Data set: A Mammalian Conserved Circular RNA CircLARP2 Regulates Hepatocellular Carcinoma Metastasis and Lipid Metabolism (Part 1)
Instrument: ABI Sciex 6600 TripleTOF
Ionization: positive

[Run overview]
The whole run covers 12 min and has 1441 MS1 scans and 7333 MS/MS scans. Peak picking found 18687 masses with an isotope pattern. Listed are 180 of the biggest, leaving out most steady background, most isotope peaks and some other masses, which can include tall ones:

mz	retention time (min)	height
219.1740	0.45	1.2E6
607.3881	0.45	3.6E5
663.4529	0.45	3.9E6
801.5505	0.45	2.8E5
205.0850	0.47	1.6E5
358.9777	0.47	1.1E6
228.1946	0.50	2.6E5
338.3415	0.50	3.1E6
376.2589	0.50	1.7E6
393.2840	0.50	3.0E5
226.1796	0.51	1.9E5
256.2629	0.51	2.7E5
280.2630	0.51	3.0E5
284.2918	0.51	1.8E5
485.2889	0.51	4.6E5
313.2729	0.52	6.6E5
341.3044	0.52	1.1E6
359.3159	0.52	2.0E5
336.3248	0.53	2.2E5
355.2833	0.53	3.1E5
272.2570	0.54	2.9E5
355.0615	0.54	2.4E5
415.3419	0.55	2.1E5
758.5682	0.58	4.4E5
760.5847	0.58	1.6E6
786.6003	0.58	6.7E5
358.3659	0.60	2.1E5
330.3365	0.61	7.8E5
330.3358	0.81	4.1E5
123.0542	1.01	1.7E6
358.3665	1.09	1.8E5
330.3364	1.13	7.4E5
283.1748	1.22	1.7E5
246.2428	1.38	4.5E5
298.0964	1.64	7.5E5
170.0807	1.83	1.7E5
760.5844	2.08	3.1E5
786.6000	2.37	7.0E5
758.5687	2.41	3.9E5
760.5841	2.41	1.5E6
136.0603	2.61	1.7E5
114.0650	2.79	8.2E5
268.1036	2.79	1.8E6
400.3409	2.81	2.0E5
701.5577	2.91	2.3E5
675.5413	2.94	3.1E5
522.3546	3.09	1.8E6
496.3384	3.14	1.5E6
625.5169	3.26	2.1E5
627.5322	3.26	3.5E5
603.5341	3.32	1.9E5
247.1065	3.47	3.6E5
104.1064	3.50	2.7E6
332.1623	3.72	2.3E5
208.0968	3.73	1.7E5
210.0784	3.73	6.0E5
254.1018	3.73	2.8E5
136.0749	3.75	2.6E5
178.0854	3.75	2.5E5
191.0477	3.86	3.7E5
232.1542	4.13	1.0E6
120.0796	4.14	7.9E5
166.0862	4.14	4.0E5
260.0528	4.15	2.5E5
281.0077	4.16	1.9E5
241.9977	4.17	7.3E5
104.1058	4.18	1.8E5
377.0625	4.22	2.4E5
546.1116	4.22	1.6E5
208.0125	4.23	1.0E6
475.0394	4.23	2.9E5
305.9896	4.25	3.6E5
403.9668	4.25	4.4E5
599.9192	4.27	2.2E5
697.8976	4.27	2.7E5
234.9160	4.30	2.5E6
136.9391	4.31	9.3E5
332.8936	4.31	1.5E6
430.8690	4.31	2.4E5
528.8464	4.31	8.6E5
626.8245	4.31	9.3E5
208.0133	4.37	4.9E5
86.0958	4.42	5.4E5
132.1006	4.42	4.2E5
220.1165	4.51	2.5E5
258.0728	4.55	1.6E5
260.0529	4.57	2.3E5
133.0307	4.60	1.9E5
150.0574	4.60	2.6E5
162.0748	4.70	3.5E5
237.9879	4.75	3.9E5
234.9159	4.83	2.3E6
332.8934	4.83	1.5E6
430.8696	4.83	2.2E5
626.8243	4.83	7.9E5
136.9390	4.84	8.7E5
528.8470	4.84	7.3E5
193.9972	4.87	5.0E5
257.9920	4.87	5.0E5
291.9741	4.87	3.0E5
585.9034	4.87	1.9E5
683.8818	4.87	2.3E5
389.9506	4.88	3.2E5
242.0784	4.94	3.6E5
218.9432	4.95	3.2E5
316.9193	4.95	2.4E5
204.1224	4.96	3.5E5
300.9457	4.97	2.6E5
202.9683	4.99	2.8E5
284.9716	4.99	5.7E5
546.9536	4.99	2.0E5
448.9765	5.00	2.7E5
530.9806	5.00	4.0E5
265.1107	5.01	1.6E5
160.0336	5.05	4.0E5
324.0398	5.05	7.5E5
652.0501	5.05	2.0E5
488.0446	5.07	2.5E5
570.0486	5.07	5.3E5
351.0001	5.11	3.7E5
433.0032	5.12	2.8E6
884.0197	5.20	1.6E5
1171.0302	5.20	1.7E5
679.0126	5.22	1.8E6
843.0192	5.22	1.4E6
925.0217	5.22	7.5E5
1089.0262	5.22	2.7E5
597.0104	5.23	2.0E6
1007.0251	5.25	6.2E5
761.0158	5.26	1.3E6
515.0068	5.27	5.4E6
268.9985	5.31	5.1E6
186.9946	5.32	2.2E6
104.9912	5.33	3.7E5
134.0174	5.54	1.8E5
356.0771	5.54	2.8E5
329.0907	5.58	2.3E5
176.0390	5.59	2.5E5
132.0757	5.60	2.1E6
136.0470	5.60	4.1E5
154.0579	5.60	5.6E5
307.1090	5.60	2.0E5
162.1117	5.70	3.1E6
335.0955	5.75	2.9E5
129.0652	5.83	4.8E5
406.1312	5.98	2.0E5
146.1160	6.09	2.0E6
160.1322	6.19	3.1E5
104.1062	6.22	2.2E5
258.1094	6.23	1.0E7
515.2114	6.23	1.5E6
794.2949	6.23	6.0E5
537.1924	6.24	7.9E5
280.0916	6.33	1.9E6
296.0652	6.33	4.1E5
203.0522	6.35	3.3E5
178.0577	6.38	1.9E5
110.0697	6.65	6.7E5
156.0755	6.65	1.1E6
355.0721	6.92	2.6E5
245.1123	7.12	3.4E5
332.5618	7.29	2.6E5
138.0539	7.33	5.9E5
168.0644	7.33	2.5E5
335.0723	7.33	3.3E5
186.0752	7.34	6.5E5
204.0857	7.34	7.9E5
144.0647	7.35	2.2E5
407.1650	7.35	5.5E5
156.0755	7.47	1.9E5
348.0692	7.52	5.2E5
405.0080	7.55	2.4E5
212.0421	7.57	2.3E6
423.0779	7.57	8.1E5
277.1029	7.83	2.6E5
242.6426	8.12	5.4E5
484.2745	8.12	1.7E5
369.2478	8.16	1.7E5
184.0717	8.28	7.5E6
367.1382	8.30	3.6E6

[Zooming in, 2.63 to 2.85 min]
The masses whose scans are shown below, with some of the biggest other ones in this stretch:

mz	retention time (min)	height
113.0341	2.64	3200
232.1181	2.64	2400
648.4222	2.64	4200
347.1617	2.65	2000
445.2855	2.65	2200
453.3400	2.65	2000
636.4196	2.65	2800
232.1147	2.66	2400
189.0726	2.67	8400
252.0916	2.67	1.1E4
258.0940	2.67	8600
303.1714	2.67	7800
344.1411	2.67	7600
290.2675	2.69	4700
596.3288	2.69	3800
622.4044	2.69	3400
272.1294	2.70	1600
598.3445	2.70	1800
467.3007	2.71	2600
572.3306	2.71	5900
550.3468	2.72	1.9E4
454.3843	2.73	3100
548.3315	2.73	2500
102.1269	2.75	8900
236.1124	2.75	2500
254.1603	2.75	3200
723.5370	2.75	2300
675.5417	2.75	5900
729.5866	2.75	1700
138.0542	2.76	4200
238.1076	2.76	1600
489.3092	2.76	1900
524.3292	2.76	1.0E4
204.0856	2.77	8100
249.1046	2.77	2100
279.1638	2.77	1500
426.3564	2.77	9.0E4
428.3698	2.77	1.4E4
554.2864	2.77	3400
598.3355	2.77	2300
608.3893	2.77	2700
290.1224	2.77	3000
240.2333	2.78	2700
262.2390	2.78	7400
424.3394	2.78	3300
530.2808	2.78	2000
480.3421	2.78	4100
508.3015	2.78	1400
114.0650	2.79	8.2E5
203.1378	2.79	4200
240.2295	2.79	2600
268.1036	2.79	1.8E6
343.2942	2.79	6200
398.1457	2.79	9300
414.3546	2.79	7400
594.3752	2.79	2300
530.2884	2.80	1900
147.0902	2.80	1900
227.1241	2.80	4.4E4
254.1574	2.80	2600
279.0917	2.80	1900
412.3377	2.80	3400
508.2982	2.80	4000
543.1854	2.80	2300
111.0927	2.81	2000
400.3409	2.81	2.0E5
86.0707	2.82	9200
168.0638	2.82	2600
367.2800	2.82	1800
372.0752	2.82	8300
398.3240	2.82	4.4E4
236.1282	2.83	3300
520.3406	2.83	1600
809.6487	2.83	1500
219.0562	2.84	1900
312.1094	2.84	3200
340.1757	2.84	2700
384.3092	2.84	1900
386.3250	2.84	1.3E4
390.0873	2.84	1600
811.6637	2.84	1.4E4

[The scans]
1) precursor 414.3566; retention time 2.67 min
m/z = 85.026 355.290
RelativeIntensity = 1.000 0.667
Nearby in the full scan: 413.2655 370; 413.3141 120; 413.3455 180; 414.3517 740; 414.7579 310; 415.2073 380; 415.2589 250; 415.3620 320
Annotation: Ion formula C24H48NO4+; adduct and structure open. This scan alone may not settle the call.

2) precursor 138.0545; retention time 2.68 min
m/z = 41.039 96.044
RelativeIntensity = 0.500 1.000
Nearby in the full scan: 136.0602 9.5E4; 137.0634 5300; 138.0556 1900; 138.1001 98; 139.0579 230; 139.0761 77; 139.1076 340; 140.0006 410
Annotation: Tentative composition C7H8NO2+. Possibly formed in the source.
Fragment ions: 41.039: C3H5+ (C4H3NO2 lost); 96.044: C5H6NO+ (C2H2O lost)

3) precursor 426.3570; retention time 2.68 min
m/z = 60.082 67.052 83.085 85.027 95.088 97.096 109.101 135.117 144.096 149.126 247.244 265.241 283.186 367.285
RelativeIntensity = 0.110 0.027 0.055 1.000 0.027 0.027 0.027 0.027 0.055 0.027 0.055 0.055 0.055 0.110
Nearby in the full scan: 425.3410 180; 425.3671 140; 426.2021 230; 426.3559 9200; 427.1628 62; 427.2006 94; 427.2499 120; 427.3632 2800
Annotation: Lipid: CAR 18:1 (C25H47NO4, [M+H]+).
Fragment ions: 60.082: C3H10N+; 83.085: C6H11+; 85.027: C4H5O2+; 247.244: C18H31+; 367.285: C22H39O4+ (C3H9N lost)

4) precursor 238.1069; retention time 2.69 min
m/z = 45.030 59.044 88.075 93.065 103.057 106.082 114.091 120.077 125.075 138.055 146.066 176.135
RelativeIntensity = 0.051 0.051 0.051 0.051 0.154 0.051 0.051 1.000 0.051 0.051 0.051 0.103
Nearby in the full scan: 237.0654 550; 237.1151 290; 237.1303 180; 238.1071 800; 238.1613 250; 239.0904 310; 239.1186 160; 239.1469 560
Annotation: Ion formula C12H16NO4+; adduct and structure open. Class: Carboxylic acids and derivatives. This scan alone may not settle the call.
Fragment ions: 88.075: C4H10NO+; 114.091: C6H12NO+; 138.055: C7H8NO2+

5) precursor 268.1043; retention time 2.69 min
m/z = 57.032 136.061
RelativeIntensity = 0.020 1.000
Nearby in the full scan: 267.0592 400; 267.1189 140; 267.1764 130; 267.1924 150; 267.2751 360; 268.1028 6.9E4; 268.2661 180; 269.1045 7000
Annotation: Tentatively Adenosine, Nc1ncnc2c1ncn2C1OC(CO)C(O)C1O or a related isomer (C10H13N5O4, [M+H]+). This scan alone may not settle the call.
Structure candidates for C10H13N5O4 [M+H]+, most likely first: 0.30 Adenosine, Nc1ncnc2c1ncn2C1OC(CO)C(O)C1O; 0.70 not listed

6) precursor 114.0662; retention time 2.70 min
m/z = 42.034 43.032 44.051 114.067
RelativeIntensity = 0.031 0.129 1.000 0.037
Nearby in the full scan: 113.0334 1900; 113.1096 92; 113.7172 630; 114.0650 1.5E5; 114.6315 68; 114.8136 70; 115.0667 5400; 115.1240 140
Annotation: Ion formula C4H8N3O+; adduct and structure open. Possibly formed in the source. Some main peaks are unassigned, so the spectrum may be mixed.

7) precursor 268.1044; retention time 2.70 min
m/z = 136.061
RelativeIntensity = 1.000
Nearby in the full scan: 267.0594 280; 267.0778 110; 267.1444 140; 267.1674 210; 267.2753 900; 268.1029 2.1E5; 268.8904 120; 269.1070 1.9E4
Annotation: Tentatively Adenosine, Nc1ncnc2c1ncn2C1OC(CO)C(O)C1O or a related isomer (C10H13N5O4, [M+H]+). This scan alone may not settle the call.
Structure candidates for C10H13N5O4 [M+H]+, most likely first: 0.30 Adenosine, Nc1ncnc2c1ncn2C1OC(CO)C(O)C1O; 0.70 not listed

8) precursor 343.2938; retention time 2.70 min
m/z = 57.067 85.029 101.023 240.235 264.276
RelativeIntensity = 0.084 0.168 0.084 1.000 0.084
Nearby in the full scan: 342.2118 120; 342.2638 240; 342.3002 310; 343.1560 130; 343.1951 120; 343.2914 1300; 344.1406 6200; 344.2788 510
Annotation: Tentative composition C19H39N2O3+. Some main peaks are unassigned, so the spectrum may be mixed.

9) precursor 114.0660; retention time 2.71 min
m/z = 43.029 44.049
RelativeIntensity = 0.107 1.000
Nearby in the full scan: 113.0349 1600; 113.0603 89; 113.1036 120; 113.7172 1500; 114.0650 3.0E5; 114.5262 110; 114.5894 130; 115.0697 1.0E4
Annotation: Ion formula C4H8N3O+; adduct and structure open. Possibly formed in the source.
Fragment ions: 44.049: C2H6N+ (C2H2N2O lost)

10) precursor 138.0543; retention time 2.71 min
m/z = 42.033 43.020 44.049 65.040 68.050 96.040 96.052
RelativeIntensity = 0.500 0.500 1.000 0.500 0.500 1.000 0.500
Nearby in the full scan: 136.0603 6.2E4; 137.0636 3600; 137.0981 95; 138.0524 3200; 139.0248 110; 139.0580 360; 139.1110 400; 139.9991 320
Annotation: Ion formula C7H8NO2+; adduct and structure open. Possibly formed in the source. Some main peaks are unassigned, so the spectrum may be mixed.

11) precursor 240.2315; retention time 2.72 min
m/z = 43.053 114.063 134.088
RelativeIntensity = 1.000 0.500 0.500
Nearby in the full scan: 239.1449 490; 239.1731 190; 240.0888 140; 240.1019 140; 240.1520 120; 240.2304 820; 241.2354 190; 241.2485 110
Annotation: Tentative composition C15H30NO+. Possibly formed in the source.
Fragment ions: 43.053: C3H7+

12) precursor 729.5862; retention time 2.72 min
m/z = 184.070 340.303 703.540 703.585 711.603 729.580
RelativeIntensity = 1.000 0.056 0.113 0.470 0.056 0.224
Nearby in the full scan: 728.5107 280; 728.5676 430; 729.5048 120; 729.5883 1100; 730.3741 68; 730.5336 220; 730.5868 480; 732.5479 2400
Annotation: Tentative composition C41H82N2O6P+.

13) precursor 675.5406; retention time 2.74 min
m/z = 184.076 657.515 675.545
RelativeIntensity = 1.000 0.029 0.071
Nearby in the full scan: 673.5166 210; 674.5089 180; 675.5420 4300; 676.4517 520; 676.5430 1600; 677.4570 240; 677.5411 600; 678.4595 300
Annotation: Ion formula C37H76N2O6P+; adduct and structure open. This scan alone may not settle the call.
Fragment ions: 184.076: C12H10NO+; 675.545: C37H76N2O6P+ precursor

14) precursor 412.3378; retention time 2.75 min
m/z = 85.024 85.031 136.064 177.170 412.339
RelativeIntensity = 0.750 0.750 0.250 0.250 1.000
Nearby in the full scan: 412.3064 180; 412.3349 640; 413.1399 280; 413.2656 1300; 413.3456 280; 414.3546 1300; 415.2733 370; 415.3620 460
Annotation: Tentative composition C24H46NO4+. This scan alone may not settle the call. Some main peaks are unassigned, so the spectrum may be mixed.

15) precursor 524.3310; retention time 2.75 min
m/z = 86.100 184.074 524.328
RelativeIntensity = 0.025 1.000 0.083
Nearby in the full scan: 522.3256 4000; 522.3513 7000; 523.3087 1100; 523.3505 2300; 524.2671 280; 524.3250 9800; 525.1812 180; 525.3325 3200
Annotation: Likely formula C25H50NO8P ([M+H]+, ion C25H51NO8P+). Class: Glycerophospholipids.

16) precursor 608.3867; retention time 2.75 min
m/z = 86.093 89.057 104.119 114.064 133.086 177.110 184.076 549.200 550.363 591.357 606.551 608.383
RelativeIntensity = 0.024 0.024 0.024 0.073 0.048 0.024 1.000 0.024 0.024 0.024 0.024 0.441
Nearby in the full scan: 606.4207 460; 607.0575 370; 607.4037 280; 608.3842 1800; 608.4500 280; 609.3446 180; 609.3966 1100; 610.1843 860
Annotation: Ion formula C30H59NO9P+; adduct and structure open. Class: Glycerophospholipids.
Fragment ions: 133.086: C6H13O3+; 184.076: C12H10NO+

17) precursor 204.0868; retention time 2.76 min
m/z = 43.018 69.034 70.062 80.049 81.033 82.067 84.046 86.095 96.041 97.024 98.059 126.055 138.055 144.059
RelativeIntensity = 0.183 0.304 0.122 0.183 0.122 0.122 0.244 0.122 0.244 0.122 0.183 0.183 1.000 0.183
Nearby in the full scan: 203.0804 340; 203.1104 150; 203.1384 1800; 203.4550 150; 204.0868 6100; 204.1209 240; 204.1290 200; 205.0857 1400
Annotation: Ion formula C8H14NO5+; adduct and structure open. Possibly formed in the source.
Fragment ions: 43.018: C2H3O+; 69.034: C4H5O+; 80.049: C5H6N+; 81.033: C5H5O+; 84.046: C4H6NO+; 98.059: C5H8NO+; 126.055: C6H8NO2+ (C2H6O3 lost); 138.055: C7H8NO2+

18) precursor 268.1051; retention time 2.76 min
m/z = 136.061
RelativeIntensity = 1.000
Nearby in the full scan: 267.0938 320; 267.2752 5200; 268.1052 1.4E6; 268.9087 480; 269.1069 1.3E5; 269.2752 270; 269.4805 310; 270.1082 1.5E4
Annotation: Tentatively Adenosine, Nc1ncnc2c1ncn2C1OC(CO)C(O)C1O or a related isomer (C10H13N5O4, [M+H]+). This scan alone may not settle the call.
Structure candidates for C10H13N5O4 [M+H]+, most likely first: 0.30 Adenosine, Nc1ncnc2c1ncn2C1OC(CO)C(O)C1O; 0.70 not listed

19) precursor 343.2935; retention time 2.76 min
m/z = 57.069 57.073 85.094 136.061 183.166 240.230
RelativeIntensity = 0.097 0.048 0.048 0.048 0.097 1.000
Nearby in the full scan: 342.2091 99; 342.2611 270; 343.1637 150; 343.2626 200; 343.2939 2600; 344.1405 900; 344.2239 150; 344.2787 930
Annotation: Tentative composition C19H39N2O3+. Class: Carboxylic acids and derivatives.
Fragment ions: 57.069: C4H9+; 240.230: C15H30NO+

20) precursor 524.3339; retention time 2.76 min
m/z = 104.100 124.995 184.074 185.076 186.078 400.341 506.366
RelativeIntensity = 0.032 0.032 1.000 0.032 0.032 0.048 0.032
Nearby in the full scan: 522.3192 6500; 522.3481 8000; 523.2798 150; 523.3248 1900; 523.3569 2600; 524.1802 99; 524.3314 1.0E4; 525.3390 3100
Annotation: Likely formula C25H50NO8P ([M+H]+, ion C25H51NO8P+). Class: Glycerophospholipids. This scan alone may not settle the call.
Fragment ions: 400.341: C23H46NO4+

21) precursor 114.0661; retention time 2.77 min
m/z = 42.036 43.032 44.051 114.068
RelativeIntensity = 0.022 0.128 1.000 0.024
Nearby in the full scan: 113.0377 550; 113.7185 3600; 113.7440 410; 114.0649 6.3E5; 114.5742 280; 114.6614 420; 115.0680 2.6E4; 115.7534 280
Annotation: Ion formula C4H8N3O+; adduct and structure open. Possibly formed in the source. Some main peaks are unassigned, so the spectrum may be mixed.

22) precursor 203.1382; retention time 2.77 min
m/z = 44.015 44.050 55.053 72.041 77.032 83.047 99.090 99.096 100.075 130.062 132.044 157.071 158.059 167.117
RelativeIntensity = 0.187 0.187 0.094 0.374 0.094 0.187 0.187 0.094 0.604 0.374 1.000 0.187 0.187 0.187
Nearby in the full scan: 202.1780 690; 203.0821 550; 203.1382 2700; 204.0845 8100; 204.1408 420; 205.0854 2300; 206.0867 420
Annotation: Mass differences fit 2 H2O to 167.117. By mass alone: 99.090 C5H11N2+, 44.050 C2H6N+.

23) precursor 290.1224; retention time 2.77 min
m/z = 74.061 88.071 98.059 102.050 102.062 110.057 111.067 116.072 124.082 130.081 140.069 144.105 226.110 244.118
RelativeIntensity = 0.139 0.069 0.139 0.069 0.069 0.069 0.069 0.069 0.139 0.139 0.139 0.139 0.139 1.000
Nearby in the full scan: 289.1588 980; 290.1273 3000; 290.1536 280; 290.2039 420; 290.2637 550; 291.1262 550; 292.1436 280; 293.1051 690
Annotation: Formula candidates: C12H20NO7+ 0.64. Top candidate: [M+H]+ of C12H19NO7. Assuming C12H20NO7+: fragments: 244.118 C11H18NO5+, 140.069 C7H10NO2+, 116.072 C5H10NO2+, 98.059 C5H8NO+, 74.061 C3H8NO+. Mass differences fit CH2O2 to 244.118.

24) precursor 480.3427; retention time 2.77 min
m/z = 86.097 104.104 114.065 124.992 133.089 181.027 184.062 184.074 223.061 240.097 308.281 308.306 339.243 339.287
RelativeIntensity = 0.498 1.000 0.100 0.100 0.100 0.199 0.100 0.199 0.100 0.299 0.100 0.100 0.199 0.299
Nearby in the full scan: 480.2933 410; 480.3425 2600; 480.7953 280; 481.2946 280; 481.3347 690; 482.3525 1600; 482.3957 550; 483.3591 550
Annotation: Tentative composition C24H51NO6P+. Class: Glycerophospholipids. This scan alone may not settle the call.
Fragment ions: 86.097: C5H12N+; 240.097: C8H19NO5P+; 339.287: C21H39O3+

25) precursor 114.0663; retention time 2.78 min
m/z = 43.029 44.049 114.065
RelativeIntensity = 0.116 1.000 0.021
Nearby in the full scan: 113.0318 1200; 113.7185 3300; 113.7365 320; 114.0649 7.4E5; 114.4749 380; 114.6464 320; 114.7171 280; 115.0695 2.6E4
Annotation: Ion formula C4H8N3O+; adduct and structure open. Possibly formed in the source.
Fragment ions: 44.049: C2H6N+ (C2H2N2O lost); 114.065: C4H8N3O+ precursor

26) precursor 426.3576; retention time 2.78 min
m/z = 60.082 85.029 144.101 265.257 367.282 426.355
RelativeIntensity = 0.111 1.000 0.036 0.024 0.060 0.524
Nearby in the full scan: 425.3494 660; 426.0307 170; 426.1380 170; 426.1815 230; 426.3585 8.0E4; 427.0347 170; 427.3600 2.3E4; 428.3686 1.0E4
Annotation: Ion formula C25H48NO4+; adduct and structure open. Class: Fatty Acyls.
Fragment ions: 60.082: C3H10N+; 85.029: C4H5O2+; 367.282: C22H39O4+ (C3H9N lost); 426.355: C25H48NO4+ precursor

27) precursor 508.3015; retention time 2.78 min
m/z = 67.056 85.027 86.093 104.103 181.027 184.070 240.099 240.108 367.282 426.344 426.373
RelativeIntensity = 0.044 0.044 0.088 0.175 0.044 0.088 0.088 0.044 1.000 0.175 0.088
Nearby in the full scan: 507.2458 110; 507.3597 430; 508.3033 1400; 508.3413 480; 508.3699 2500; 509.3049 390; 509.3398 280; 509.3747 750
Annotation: Tentative composition C24H47NO8P+. This scan alone may not settle the call. The spectrum may be mixed.
Fragment ions: 85.027: C4H5O2+; 240.099: C8H19NO5P+; 367.282: C22H39O4+

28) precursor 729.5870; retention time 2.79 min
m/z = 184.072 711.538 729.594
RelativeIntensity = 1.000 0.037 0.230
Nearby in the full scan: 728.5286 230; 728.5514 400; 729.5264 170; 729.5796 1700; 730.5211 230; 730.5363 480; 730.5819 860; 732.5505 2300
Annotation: Likely the lipid SM 36:2;O2 (C41H81N2O6P, [M+H]+). This scan alone may not settle the call.
Fragment ions: 184.072: C5H15NO4P+; 729.594: C41H82N2O6P+ precursor

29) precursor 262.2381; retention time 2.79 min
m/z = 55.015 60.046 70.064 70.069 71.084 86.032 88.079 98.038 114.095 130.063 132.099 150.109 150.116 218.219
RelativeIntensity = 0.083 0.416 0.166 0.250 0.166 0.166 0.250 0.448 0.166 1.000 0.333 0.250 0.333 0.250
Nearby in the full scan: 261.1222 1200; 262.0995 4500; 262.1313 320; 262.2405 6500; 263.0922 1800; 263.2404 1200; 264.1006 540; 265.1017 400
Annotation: By mass alone: 71.084 C5H11+, 60.046 C2H6NO+.

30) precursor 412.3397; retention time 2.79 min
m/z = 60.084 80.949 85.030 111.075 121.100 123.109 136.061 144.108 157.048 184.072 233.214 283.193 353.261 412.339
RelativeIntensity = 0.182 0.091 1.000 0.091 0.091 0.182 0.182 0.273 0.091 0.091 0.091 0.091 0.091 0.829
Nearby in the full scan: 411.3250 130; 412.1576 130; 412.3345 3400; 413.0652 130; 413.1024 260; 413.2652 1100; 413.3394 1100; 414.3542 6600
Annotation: Tentative composition C24H46NO4+. This scan alone may not settle the call. Some main peaks are unassigned, so the spectrum may be mixed.

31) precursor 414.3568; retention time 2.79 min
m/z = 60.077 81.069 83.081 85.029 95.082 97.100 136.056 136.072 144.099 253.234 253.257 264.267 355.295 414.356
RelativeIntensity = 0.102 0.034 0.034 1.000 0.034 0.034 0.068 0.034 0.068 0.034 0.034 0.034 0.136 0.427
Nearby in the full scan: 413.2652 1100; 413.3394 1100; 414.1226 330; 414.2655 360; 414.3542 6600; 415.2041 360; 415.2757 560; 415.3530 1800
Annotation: Ion formula C24H48NO4+; adduct and structure open. Class: Fatty Acyls. This scan alone may not settle the call.
Fragment ions: 85.029: C4H5O2+; 414.356: C24H48NO4+ precursor

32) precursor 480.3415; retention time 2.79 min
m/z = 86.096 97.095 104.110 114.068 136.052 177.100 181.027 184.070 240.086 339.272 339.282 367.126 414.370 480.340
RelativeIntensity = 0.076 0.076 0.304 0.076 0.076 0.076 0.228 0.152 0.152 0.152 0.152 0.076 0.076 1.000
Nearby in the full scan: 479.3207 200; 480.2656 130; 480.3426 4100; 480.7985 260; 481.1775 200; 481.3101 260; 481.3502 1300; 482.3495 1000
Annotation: Tentative composition C24H51NO6P+.

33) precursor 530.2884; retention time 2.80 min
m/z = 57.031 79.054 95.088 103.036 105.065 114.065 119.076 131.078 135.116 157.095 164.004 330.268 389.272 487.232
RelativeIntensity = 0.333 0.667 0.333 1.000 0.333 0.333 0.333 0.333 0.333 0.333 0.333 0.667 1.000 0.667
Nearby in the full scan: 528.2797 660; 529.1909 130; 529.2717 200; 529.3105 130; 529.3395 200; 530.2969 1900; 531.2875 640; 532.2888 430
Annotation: Tentative composition C24H46NNaO8P+. This ion alone may not settle the call.

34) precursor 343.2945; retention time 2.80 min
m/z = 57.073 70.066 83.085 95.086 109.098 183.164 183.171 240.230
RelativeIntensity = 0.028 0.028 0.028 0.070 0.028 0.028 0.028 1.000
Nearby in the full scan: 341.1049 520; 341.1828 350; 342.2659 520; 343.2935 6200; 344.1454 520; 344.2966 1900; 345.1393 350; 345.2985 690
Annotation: [M+H]+, C19H38N2O3, CCCCCCCCCCCC(=O)NCCC[N+](C)(C)CC(=O)[O-], Lauramidopropyl betaine [level 2] Branching and double-bond position are not determined by this spectrum. Class: Organic acids and derivatives > Carboxylic acids and derivatives.
Fragment ions: 83.085: C6H11+; 95.086: C7H11+; 240.230: C15H30NO+

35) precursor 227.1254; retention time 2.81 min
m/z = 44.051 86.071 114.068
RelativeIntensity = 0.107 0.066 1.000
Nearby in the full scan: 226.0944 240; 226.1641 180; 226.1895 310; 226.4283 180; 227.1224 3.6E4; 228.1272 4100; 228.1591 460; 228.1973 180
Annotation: Comes out with scan 6, and the two masses fit one molecule, C4H7N3O, as [M+H]+ there and [2M+H]+ here. That would make the ion C8H15N6O2+.
Fragment ions: 86.071: C3H8N3+

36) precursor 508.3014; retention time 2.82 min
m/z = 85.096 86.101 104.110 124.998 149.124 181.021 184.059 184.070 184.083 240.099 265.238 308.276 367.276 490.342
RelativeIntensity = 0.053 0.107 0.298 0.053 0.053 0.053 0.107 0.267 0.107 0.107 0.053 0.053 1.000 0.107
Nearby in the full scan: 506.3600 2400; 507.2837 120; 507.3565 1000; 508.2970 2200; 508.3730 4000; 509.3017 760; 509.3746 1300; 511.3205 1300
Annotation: Tentative composition C24H47NO8P+. This scan alone may not settle the call. The spectrum may be mixed.
Fragment ions: 124.998: C2H6O4P+; 184.059: C8H10NO4+; 240.099: C8H19NO5P+

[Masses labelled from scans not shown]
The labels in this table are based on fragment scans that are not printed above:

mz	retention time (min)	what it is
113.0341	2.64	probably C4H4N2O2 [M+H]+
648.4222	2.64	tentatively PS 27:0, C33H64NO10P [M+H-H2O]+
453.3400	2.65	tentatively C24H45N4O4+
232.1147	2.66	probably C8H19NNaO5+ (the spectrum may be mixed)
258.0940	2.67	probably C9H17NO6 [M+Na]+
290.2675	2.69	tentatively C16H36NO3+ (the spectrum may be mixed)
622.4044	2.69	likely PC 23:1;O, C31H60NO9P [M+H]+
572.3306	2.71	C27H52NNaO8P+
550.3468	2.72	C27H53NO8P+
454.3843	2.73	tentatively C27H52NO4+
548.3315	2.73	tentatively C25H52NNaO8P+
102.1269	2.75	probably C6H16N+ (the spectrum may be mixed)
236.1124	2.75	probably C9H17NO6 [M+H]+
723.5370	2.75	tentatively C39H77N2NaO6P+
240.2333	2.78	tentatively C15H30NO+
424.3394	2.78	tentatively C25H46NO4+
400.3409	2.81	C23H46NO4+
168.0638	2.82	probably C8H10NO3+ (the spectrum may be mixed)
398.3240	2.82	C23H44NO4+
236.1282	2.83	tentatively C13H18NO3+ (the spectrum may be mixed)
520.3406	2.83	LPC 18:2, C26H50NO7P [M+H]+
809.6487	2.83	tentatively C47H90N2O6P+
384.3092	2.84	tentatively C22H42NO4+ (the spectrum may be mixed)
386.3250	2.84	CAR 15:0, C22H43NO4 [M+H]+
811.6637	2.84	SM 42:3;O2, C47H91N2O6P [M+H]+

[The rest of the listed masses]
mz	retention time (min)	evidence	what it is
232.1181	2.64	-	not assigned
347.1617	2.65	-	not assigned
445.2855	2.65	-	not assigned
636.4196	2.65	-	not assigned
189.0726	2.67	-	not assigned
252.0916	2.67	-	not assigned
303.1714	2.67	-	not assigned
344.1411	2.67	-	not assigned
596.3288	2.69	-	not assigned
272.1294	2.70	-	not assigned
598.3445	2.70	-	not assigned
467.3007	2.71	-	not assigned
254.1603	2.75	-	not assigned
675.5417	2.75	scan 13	probably C37H76N2O6P+
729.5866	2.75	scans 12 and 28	likely SM 36:2;O2, C41H81N2O6P [M+H]+
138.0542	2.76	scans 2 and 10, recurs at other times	tentatively C7H8NO2+ (perhaps background, or a peak's tail)
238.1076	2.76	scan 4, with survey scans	probably an isotope peak of 236.1124, and not the ion that its scan alone suggests
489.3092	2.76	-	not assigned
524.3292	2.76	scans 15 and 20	probably C25H50NO8P [M+H]+
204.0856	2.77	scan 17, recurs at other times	C8H14NO5+ (perhaps background, or a peak's tail)
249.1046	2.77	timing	probably [2M+Na]+ of the molecule that gives 114.0650 (C4H7N3O)
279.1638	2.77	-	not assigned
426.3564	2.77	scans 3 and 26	CAR 18:1, C25H47NO4 [M+H]+
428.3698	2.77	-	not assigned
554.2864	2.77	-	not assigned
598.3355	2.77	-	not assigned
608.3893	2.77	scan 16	C30H59NO9P+
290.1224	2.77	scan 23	not assigned
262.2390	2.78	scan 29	not assigned
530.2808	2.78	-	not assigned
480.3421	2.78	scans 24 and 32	tentatively C24H51NO6P+
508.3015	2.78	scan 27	tentatively C24H47NO8P+ (the spectrum may be mixed)
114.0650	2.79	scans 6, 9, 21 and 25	probably C4H8N3O+ (the spectrum may be mixed), which with 227.1241 and 249.1046 fits [M+H]+ of C4H7N3O
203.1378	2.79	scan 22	not assigned
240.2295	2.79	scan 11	tentatively C15H30NO+
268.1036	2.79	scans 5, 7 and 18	tentatively Adenosine or an isomer, C10H13N5O4 [M+H]+
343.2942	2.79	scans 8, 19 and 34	putatively Lauramidopropyl betaine or an isomer, C19H38N2O3 [M+H]+, usually a lab contaminant
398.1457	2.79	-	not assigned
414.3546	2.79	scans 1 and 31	probably C24H48NO4+
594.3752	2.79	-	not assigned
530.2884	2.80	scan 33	tentatively C24H46NNaO8P+
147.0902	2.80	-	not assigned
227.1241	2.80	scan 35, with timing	probably [2M+H]+ of the molecule that gives 114.0650 (C4H7N3O)
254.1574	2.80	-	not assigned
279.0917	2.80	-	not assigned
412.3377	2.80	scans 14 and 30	tentatively C24H46NO4+ (the spectrum may be mixed)
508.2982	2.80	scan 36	tentatively C24H47NO8P+ (the spectrum may be mixed)
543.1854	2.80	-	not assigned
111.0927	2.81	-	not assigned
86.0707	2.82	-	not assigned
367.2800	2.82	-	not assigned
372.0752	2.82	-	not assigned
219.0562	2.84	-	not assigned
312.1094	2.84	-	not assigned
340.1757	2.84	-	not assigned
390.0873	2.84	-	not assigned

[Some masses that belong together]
- At 2.79 min, 3 masses probably come from one molecule, C4H7N3O: 114.0650 [M+H]+, 227.1241 [2M+H]+ and 249.1046 [2M+Na]+.